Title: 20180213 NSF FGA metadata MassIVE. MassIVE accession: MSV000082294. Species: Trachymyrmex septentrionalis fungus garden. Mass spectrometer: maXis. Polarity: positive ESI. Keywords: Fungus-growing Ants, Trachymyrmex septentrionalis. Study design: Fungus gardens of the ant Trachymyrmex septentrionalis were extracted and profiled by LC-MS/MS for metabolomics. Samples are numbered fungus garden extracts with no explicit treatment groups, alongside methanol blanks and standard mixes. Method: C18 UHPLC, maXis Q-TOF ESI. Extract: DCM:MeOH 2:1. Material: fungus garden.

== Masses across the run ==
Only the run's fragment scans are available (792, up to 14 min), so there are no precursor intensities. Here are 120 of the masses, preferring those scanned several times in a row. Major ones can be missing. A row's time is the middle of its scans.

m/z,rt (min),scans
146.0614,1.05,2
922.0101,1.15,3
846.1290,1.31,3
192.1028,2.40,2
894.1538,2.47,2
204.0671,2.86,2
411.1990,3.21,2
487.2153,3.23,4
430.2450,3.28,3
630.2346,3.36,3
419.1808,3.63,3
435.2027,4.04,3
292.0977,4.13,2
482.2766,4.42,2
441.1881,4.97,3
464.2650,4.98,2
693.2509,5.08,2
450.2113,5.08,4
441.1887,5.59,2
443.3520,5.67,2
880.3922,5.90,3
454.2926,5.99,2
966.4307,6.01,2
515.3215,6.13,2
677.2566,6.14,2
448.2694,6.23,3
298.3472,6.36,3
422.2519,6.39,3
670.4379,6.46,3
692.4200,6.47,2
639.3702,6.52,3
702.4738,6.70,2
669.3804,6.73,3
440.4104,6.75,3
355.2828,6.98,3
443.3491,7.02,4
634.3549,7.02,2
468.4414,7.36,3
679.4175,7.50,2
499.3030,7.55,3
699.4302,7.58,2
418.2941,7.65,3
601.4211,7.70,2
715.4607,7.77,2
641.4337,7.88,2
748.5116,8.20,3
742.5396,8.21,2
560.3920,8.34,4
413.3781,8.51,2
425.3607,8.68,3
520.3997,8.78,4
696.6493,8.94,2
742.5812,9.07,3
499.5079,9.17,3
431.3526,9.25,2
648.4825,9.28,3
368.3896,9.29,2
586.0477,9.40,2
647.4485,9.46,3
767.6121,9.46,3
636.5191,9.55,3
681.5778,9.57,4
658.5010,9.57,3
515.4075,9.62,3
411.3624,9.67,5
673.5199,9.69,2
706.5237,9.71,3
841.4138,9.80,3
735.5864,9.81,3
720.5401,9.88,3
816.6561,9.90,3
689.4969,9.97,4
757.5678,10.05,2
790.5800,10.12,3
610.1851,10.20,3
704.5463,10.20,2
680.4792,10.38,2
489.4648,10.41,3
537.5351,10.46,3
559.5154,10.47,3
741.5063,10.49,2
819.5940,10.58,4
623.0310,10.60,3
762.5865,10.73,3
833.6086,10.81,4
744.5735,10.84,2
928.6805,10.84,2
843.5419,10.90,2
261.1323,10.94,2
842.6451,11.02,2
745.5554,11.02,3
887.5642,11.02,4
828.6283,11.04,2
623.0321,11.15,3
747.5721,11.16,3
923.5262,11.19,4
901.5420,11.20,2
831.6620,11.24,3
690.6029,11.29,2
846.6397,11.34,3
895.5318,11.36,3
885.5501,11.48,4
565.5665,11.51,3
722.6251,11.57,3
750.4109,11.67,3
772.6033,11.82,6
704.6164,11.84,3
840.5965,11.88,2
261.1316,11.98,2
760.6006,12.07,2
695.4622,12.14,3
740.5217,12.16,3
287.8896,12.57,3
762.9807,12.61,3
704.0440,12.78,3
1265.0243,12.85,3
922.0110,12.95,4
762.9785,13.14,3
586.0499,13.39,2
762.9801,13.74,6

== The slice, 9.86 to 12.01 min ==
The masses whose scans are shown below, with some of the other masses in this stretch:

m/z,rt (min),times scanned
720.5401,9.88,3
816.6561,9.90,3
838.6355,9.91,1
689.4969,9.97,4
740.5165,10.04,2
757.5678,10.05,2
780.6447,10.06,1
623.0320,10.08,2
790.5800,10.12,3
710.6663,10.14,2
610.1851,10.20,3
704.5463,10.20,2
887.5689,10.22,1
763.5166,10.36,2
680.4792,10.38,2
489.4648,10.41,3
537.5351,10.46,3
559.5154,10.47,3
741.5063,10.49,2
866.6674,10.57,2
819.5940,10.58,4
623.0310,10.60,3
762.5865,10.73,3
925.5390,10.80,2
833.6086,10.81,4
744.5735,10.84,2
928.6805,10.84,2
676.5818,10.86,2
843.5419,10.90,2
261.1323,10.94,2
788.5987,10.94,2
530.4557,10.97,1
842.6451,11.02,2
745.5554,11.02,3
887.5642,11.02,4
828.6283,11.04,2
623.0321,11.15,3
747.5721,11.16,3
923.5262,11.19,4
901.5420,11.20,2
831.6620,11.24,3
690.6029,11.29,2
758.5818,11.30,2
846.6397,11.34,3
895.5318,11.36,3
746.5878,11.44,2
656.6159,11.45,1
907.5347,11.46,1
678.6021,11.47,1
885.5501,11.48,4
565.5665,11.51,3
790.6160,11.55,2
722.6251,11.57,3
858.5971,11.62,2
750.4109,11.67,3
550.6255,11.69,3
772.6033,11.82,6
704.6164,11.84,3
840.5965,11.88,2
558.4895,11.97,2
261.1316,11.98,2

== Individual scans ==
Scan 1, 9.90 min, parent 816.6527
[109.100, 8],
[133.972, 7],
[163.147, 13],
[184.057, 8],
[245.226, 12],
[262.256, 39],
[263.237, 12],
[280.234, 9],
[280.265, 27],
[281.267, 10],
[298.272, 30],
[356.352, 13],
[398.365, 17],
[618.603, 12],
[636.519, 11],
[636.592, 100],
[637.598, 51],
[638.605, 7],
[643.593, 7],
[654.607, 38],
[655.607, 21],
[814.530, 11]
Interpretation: Ion C46H90NO10+, likely [M+H]+ of C46H89NO10; structure open. This scan alone may not settle the call. (p = 0.84).
Annotated peaks:
109.100 C8H13+
133.972 C2NO6+
163.147 C12H19+
245.226 C18H29+
263.237 C18H31O+
280.265 C18H34NO+
298.272 C18H36NO2+
356.352 C22H46NO2+
398.365 C24H48NO3+
636.592 C40H78NO4+
638.605 C40H80NO4+
654.607 C40H80NO5+

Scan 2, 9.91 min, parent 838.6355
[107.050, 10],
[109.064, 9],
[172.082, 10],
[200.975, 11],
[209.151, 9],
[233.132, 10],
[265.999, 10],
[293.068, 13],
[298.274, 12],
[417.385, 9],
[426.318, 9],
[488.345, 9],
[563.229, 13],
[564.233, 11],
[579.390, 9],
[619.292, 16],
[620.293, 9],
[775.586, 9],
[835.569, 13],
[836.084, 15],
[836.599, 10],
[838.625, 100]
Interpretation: Elutes with scan 1, and together they fit one molecule, C46H89NO10, as [M+H]+ there and [M+Na]+ here. So this ion is probably C46H89NNaO10+.

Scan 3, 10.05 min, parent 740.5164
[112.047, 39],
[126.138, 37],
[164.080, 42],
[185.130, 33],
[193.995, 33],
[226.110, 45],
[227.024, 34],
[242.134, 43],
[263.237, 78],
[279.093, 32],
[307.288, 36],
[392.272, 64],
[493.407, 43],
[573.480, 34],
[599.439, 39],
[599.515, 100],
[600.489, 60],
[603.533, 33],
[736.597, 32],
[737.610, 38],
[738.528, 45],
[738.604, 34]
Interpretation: Ion formula probably C41H75NO8P+. This scan alone may not settle the call. (p = 0.82).
Annotated peaks:
263.237 C18H31O+
599.439 C34H64O6P+
599.515 C36H72O4P+
603.533 C39H71O4+

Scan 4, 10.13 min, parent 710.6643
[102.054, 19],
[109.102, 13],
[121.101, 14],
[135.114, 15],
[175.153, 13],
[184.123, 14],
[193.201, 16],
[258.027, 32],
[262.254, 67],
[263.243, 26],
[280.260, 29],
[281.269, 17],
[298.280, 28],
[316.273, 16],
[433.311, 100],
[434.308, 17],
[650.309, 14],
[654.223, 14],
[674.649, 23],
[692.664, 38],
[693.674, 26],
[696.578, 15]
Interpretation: Ion formula probably C44H88NO5+. Some main peaks are unassigned, so the spectrum may be mixed.

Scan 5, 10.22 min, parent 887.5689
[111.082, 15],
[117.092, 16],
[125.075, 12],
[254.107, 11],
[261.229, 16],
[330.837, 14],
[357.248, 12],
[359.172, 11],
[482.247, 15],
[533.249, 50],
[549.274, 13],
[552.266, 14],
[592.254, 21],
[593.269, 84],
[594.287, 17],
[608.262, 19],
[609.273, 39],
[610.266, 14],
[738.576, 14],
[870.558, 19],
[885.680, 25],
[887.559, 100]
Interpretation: Ion formula probably C55H75N4O6+. (p = 0.57).
Annotated peaks:
117.092 C6H13O2+
261.229 C12H29N4O2+
357.248 C17H33N4O4+
594.287 C37H40NO6+
609.273 C35H37N4O6+
738.576 C52H72N3+
887.559 C55H75N4O6+ (precursor)

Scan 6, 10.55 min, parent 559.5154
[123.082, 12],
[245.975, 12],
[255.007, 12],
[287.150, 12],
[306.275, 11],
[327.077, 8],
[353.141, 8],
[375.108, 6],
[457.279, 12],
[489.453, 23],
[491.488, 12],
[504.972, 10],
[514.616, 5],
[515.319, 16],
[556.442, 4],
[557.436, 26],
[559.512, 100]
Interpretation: Ion formula probably C34H68N2NaO2+. Another ion of the same compound would help confirm this.

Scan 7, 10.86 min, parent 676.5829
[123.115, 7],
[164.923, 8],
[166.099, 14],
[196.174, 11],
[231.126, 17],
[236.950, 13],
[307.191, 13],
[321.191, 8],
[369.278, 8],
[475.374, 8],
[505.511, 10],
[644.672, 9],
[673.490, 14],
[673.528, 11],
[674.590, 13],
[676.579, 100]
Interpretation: Ion formula C40H79NNaO5+; adduct and structure open. Another ion of the same compound would help confirm this.

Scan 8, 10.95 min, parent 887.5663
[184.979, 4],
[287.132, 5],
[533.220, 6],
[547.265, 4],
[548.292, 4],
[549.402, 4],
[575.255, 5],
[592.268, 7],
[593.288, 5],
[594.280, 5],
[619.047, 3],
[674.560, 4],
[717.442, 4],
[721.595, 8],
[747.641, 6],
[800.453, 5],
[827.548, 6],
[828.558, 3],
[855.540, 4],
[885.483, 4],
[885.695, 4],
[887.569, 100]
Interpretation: Neutral losses: CH4O to 855.540, C2H4O2 to 827.548. No formula scored well. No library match.

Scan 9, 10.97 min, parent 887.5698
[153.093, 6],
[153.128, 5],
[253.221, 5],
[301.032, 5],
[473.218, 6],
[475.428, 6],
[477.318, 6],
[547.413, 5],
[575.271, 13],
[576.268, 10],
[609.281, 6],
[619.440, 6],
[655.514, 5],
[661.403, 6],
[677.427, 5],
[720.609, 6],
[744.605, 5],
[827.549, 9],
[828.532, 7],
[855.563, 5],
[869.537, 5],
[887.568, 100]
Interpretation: Neutral losses: C2H4O2 to 827.549. Low-mass fragments fit 153.128 C10H17O+. No formula scored well. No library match.

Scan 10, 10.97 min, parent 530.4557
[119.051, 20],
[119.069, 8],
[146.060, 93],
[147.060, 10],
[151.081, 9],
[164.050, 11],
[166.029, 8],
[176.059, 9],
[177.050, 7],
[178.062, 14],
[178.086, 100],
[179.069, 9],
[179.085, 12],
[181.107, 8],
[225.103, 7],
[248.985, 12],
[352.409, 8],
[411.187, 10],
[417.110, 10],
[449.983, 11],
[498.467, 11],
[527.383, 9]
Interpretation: Ranked ion formulas (unconfirmed): C34H60NO3+ 0.57. The first would be C34H59NO3 as [M+H]+. Under C34H60NO3+: peaks explained: 179.085 C14H11+, 179.069 C10H11O3+, 178.086 C10H12NO2+, 146.060 C9H8NO+, 119.069 C5H11O3+. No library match.

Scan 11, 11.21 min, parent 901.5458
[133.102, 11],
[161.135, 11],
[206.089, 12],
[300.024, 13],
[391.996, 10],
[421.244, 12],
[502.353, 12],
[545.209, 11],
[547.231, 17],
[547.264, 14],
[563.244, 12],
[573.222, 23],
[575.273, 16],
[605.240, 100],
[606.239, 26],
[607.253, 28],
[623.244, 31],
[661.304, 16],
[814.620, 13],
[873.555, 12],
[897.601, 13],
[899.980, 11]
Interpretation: Ion formula probably C55H73N4O7+. (p = 0.57).
Annotated peaks:
133.102 C10H13+
502.353 C30H48NO5+
545.209 C34H29N2O5+
547.231 C33H31N4O4+
547.264 C33H39O7+
573.222 C37H33O6+
575.273 C33H39N2O7+
605.240 C35H33N4O6+
607.253 C35H35N4O6+
623.244 C35H35N4O7+
661.304 C39H41N4O6+
873.555 C54H73N4O6+ (loss of CO)
Candidates for C55H72N4O7 [M+H]+, with the chance of each:
29% C=Cc1c(C)c2cc3nc(c4c5[nH]c(cc6nc(cc1[nH]2)C(C=O)=C6CC)c(C)c5C(=O)C4(O)C(=O)OC)C(CCC(=O)OCC=C(C)CCCC(C)CCCC(C)CCCC(C)C)C3C
3% C=CC1=C(C)C2=NC1=CC1=NC(=C(CC)C1=CO)C=c1[nH]c3c(c1C)C(=O)C(O)(C(=O)OC)C=3C1=NC(=C2)C(C)C1CCC(=O)OCC=C(C)CCCC(C)CCCC(C)CCCC(C)C
68% something else

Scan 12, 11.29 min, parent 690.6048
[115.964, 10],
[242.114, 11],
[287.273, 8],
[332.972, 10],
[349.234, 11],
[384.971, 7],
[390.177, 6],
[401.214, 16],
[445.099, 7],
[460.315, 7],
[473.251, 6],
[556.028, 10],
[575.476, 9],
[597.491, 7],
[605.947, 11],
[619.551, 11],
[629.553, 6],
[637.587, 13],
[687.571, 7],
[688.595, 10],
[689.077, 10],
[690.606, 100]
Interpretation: Ion formula probably C43H80NO5+. This scan alone may not settle the call.

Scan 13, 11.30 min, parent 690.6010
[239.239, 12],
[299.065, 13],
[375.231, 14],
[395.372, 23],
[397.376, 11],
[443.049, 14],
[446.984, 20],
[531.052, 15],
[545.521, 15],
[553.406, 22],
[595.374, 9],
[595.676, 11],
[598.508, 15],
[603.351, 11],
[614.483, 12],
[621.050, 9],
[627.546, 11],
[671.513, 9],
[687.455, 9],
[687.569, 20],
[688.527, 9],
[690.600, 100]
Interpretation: Ion formula probably C43H80NO5+. This scan alone may not settle the call.

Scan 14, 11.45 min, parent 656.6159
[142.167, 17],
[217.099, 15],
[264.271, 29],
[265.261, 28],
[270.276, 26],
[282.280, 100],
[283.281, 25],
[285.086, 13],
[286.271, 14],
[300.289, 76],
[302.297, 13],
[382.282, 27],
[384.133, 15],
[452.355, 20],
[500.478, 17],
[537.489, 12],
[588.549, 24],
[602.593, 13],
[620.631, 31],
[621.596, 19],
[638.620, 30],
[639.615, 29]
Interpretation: A weak lead: Cer 40:0;O4, C40H81NO5, [M+H]+.

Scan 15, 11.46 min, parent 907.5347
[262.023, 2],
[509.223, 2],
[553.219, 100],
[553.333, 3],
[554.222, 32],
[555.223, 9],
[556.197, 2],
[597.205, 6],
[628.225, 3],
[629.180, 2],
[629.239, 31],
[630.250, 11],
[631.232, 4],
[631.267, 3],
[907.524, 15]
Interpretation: Ion formula probably C55H72N4NaO6+. (p = 0.51).
Annotated peaks:
597.205 C34H30N4NaO5+
907.524 C55H72N4NaO6+ (precursor)
Candidates for C55H72N4O6 [M+Na]+, with the chance of each:
12% Pheophytin-b, C=Cc1c(C)c2cc3nc(c4c5[nH]c(cc6nc(cc1[nH]2)C(C=O)=C6CC)c(C)c5C(=O)C4C(=O)OC)C(CCC(=O)OCC=C(C)CCCC(C)CCCC(C)CCCC(C)C)C3C
88% something else

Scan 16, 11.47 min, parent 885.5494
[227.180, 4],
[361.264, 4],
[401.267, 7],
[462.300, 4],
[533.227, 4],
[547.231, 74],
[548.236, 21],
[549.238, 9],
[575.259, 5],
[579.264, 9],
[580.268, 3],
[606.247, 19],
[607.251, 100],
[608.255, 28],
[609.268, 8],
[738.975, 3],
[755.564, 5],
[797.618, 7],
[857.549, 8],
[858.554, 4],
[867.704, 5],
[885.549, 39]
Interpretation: Ion C55H73N4O6+, likely [M+H]+ of C55H72N4O6; structure open. (p = 0.87).
Annotated peaks:
547.231 C33H31N4O4+
575.259 C35H35N4O4+
607.251 C35H35N4O6+
609.268 C35H37N4O6+
755.564 C51H71N4O+
885.549 C55H73N4O6+ (precursor)

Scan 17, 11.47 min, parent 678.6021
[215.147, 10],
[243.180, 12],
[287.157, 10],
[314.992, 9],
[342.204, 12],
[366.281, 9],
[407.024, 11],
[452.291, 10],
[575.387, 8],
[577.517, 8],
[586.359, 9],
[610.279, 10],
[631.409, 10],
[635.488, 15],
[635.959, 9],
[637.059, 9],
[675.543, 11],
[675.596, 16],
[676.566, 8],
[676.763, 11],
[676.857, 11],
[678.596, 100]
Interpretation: Elutes with scan 14, and the two masses fit one molecule, C40H81NO5, as [M+H]+ there and [M+Na]+ here. So this ion is probably C40H81NNaO5+.

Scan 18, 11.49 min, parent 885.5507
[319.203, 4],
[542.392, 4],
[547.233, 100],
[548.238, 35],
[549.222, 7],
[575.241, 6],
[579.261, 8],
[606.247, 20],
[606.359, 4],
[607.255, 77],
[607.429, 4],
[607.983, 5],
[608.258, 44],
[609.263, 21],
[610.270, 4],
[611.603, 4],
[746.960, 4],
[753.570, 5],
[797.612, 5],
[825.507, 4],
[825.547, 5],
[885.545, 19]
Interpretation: Ion C55H73N4O6+, likely [M+H]+ of C55H72N4O6; structure open. (p = 0.86).
Annotated peaks:
547.233 C33H31N4O4+
549.222 C35H33O6+
575.241 C37H35O6+
579.261 C34H35N4O5+
607.255 C35H35N4O6+
753.570 C53H73N2O+
885.545 C55H73N4O6+ (precursor)

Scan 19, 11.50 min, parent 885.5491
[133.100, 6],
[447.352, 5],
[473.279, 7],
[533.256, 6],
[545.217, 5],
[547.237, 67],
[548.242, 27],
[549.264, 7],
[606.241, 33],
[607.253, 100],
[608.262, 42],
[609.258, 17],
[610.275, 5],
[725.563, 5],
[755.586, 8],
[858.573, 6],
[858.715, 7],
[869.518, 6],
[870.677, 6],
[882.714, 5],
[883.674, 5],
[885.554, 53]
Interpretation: Ion C55H73N4O6+, likely [M+H]+ of C55H72N4O6; structure open. (p = 0.85).
Annotated peaks:
133.100 C10H13+
447.352 C22H47N4O5+
533.256 C33H33N4O3+
545.217 C33H29N4O4+
547.237 C33H31N4O4+
549.264 C36H37O5+
607.253 C35H35N4O6+
725.563 C53H73O+
869.518 C54H69N4O6+ (loss of CH4)
885.554 C55H73N4O6+ (precursor)

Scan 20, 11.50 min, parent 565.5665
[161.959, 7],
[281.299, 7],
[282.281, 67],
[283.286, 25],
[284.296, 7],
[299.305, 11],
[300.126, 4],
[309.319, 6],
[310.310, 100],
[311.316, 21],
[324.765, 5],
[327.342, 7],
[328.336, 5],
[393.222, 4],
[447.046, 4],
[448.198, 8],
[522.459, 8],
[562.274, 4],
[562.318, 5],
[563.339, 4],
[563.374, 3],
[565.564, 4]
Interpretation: Likely N-[2-(hexadecanoylamino)ethyl]octadecanamide, CCCCCCCCCCCCCCCCCC(=O)NCCNC(=O)CCCCCCCCCCCCCCC or a close isomer (C36H72N2O2, [M+H]+). (p = 0.71).
Annotated peaks:
282.281 C18H36NO+
284.296 C18H38NO+
299.305 C18H39N2O+
310.310 C20H40NO+
565.564 C36H73N2O2+ (precursor)

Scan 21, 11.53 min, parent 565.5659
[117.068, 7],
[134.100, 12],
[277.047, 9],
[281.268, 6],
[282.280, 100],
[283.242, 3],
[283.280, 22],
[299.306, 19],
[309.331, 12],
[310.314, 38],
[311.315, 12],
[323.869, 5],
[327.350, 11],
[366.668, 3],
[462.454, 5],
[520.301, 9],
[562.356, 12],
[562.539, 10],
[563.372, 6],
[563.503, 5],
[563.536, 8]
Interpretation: Ion formula probably C36H73N2O2+. (p = 0.65).
Annotated peaks:
282.280 C18H36NO+
299.306 C18H39N2O+
Candidates for C36H72N2O2 [M+H]+, with the chance of each:
30% N-[2-(hexadecanoylamino)ethyl]octadecanamide, CCCCCCCCCCCCCCCCCC(=O)NCCNC(=O)CCCCCCCCCCCCCCC
70% something else

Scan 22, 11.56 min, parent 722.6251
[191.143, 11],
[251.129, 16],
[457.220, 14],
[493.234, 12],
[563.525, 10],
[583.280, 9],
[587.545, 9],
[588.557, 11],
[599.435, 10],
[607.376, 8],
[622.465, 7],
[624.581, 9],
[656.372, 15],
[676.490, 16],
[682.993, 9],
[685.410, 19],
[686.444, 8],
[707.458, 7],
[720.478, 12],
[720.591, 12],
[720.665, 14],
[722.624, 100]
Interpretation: Ion formula C42H85NNaO6+; adduct and structure open. Another ion of the same compound would help confirm this.

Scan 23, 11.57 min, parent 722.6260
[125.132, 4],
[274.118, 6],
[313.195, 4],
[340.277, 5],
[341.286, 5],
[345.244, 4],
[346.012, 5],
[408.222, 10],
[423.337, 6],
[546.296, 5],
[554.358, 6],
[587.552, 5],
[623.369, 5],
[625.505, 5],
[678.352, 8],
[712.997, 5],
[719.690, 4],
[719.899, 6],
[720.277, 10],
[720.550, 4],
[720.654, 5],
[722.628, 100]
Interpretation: Ion formula C42H85NNaO6+; adduct and structure open. Another ion of the same compound would help confirm this.

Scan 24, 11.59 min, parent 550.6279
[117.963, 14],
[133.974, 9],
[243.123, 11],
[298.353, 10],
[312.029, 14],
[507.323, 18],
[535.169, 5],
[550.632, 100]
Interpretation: Ion formula probably C38H80N+.

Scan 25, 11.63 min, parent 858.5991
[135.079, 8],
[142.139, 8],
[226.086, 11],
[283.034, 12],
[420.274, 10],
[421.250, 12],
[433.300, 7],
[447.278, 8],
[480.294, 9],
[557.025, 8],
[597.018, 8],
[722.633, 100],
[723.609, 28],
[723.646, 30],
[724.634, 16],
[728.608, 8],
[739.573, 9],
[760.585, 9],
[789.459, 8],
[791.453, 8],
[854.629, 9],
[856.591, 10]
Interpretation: A weak lead: PC 42:7;O, C50H86NO9P, [M+H-H2O]+. This scan alone may not settle the call. (p = 0.66).
Annotated peaks:
135.079 C9H11O+
226.086 C14H12NO2+
283.034 C12H12O6P+
420.274 C24H38NO5+
728.608 C46H83NO3P+

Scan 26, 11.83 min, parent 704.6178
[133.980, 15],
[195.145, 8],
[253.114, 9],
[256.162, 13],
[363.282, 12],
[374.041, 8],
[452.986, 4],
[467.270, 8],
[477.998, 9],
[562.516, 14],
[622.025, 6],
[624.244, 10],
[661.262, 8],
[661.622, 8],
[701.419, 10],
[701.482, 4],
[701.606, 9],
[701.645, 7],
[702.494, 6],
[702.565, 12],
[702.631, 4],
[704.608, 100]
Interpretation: Ion formula C42H83NNaO5+; adduct and structure open. Another ion of the same compound would help confirm this.

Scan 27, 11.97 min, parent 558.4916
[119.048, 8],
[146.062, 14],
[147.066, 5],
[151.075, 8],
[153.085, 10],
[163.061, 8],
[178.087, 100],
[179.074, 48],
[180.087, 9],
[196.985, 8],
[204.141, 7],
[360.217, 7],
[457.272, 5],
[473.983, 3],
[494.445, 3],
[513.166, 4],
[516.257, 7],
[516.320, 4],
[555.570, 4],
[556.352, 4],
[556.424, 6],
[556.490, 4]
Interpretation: Ranked ion formulas (unconfirmed): C33H68NO3S+ 0.11. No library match.

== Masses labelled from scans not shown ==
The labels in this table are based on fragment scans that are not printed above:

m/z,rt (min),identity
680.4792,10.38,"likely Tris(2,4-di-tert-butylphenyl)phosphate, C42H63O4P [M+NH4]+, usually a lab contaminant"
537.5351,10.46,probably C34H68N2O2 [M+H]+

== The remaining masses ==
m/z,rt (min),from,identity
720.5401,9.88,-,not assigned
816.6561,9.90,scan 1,probably C46H89NO10 [M+H]+
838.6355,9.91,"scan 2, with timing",probably [M+Na]+ of the molecule that gives 816.6561 (C46H89NO10)
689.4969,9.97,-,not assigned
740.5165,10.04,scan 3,tentatively C41H75NO8P+
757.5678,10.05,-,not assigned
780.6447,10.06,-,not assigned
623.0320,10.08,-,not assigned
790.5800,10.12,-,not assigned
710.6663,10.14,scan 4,tentatively C44H88NO5+ (the spectrum may be mixed)
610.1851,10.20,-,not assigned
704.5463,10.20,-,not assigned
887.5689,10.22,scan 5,tentatively C55H75N4O6+
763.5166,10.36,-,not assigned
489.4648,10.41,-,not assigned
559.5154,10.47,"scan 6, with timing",probably [M+Na]+ of the molecule that gives 537.5351 (C34H68N2O2)
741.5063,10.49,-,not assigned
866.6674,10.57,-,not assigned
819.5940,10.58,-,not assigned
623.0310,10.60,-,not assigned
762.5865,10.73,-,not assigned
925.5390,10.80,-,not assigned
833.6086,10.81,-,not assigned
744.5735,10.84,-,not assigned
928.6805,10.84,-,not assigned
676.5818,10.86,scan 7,probably C40H79NNaO5+
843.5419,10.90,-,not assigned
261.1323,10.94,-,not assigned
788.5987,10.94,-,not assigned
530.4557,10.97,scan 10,not assigned
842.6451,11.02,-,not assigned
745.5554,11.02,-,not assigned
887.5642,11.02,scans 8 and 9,not assigned
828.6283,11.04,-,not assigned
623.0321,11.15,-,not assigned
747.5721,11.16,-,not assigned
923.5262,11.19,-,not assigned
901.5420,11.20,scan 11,tentatively C55H73N4O7+
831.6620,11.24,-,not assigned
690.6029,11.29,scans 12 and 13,tentatively C43H80NO5+
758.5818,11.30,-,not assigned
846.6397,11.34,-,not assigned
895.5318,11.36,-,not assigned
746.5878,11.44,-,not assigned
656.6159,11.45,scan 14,"tentatively Cer 40:0;O4, C40H81NO5 [M+H]+"
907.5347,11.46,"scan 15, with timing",probably [M+Na]+ of the molecule that gives 885.5501 (C55H72N4O6)
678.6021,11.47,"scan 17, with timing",probably [M+Na]+ of the molecule that gives 656.6159 (tentatively Cer 40:0;O4)
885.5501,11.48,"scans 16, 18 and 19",probably C55H72N4O6 [M+H]+
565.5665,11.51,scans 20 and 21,"likely N-[2-(hexadecanoylamino)ethyl]octadecanamide or an isomer, C36H72N2O2 [M+H]+, usually a lab contaminant"
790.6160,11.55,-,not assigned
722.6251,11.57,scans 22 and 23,probably C42H85NNaO6+
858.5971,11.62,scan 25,"tentatively PC 42:7;O, C50H86NO9P [M+H-H2O]+"
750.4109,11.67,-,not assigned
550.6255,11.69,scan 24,tentatively C38H80N+
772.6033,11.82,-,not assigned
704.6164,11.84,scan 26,probably C42H83NNaO5+
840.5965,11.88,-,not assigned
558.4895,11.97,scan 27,not assigned
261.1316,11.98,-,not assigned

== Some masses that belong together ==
- At 9.90 min, 2 masses probably come from one molecule, C46H89NO10: 816.6561 [M+H]+ and 838.6355 [M+Na]+.
- At 10.46 min, 2 masses probably come from one molecule, C34H68N2O2: 537.5351 [M+H]+ and 559.5154 [M+Na]+.
- At 11.45 min, 2 masses probably come from one molecule, tentatively Cer 40:0;O4 (C40H81NO5): 656.6159 [M+H]+ and 678.6021 [M+Na]+.
- At 11.48 min, 2 masses probably come from one molecule, C55H72N4O6: 885.5501 [M+H]+ and 907.5347 [M+Na]+.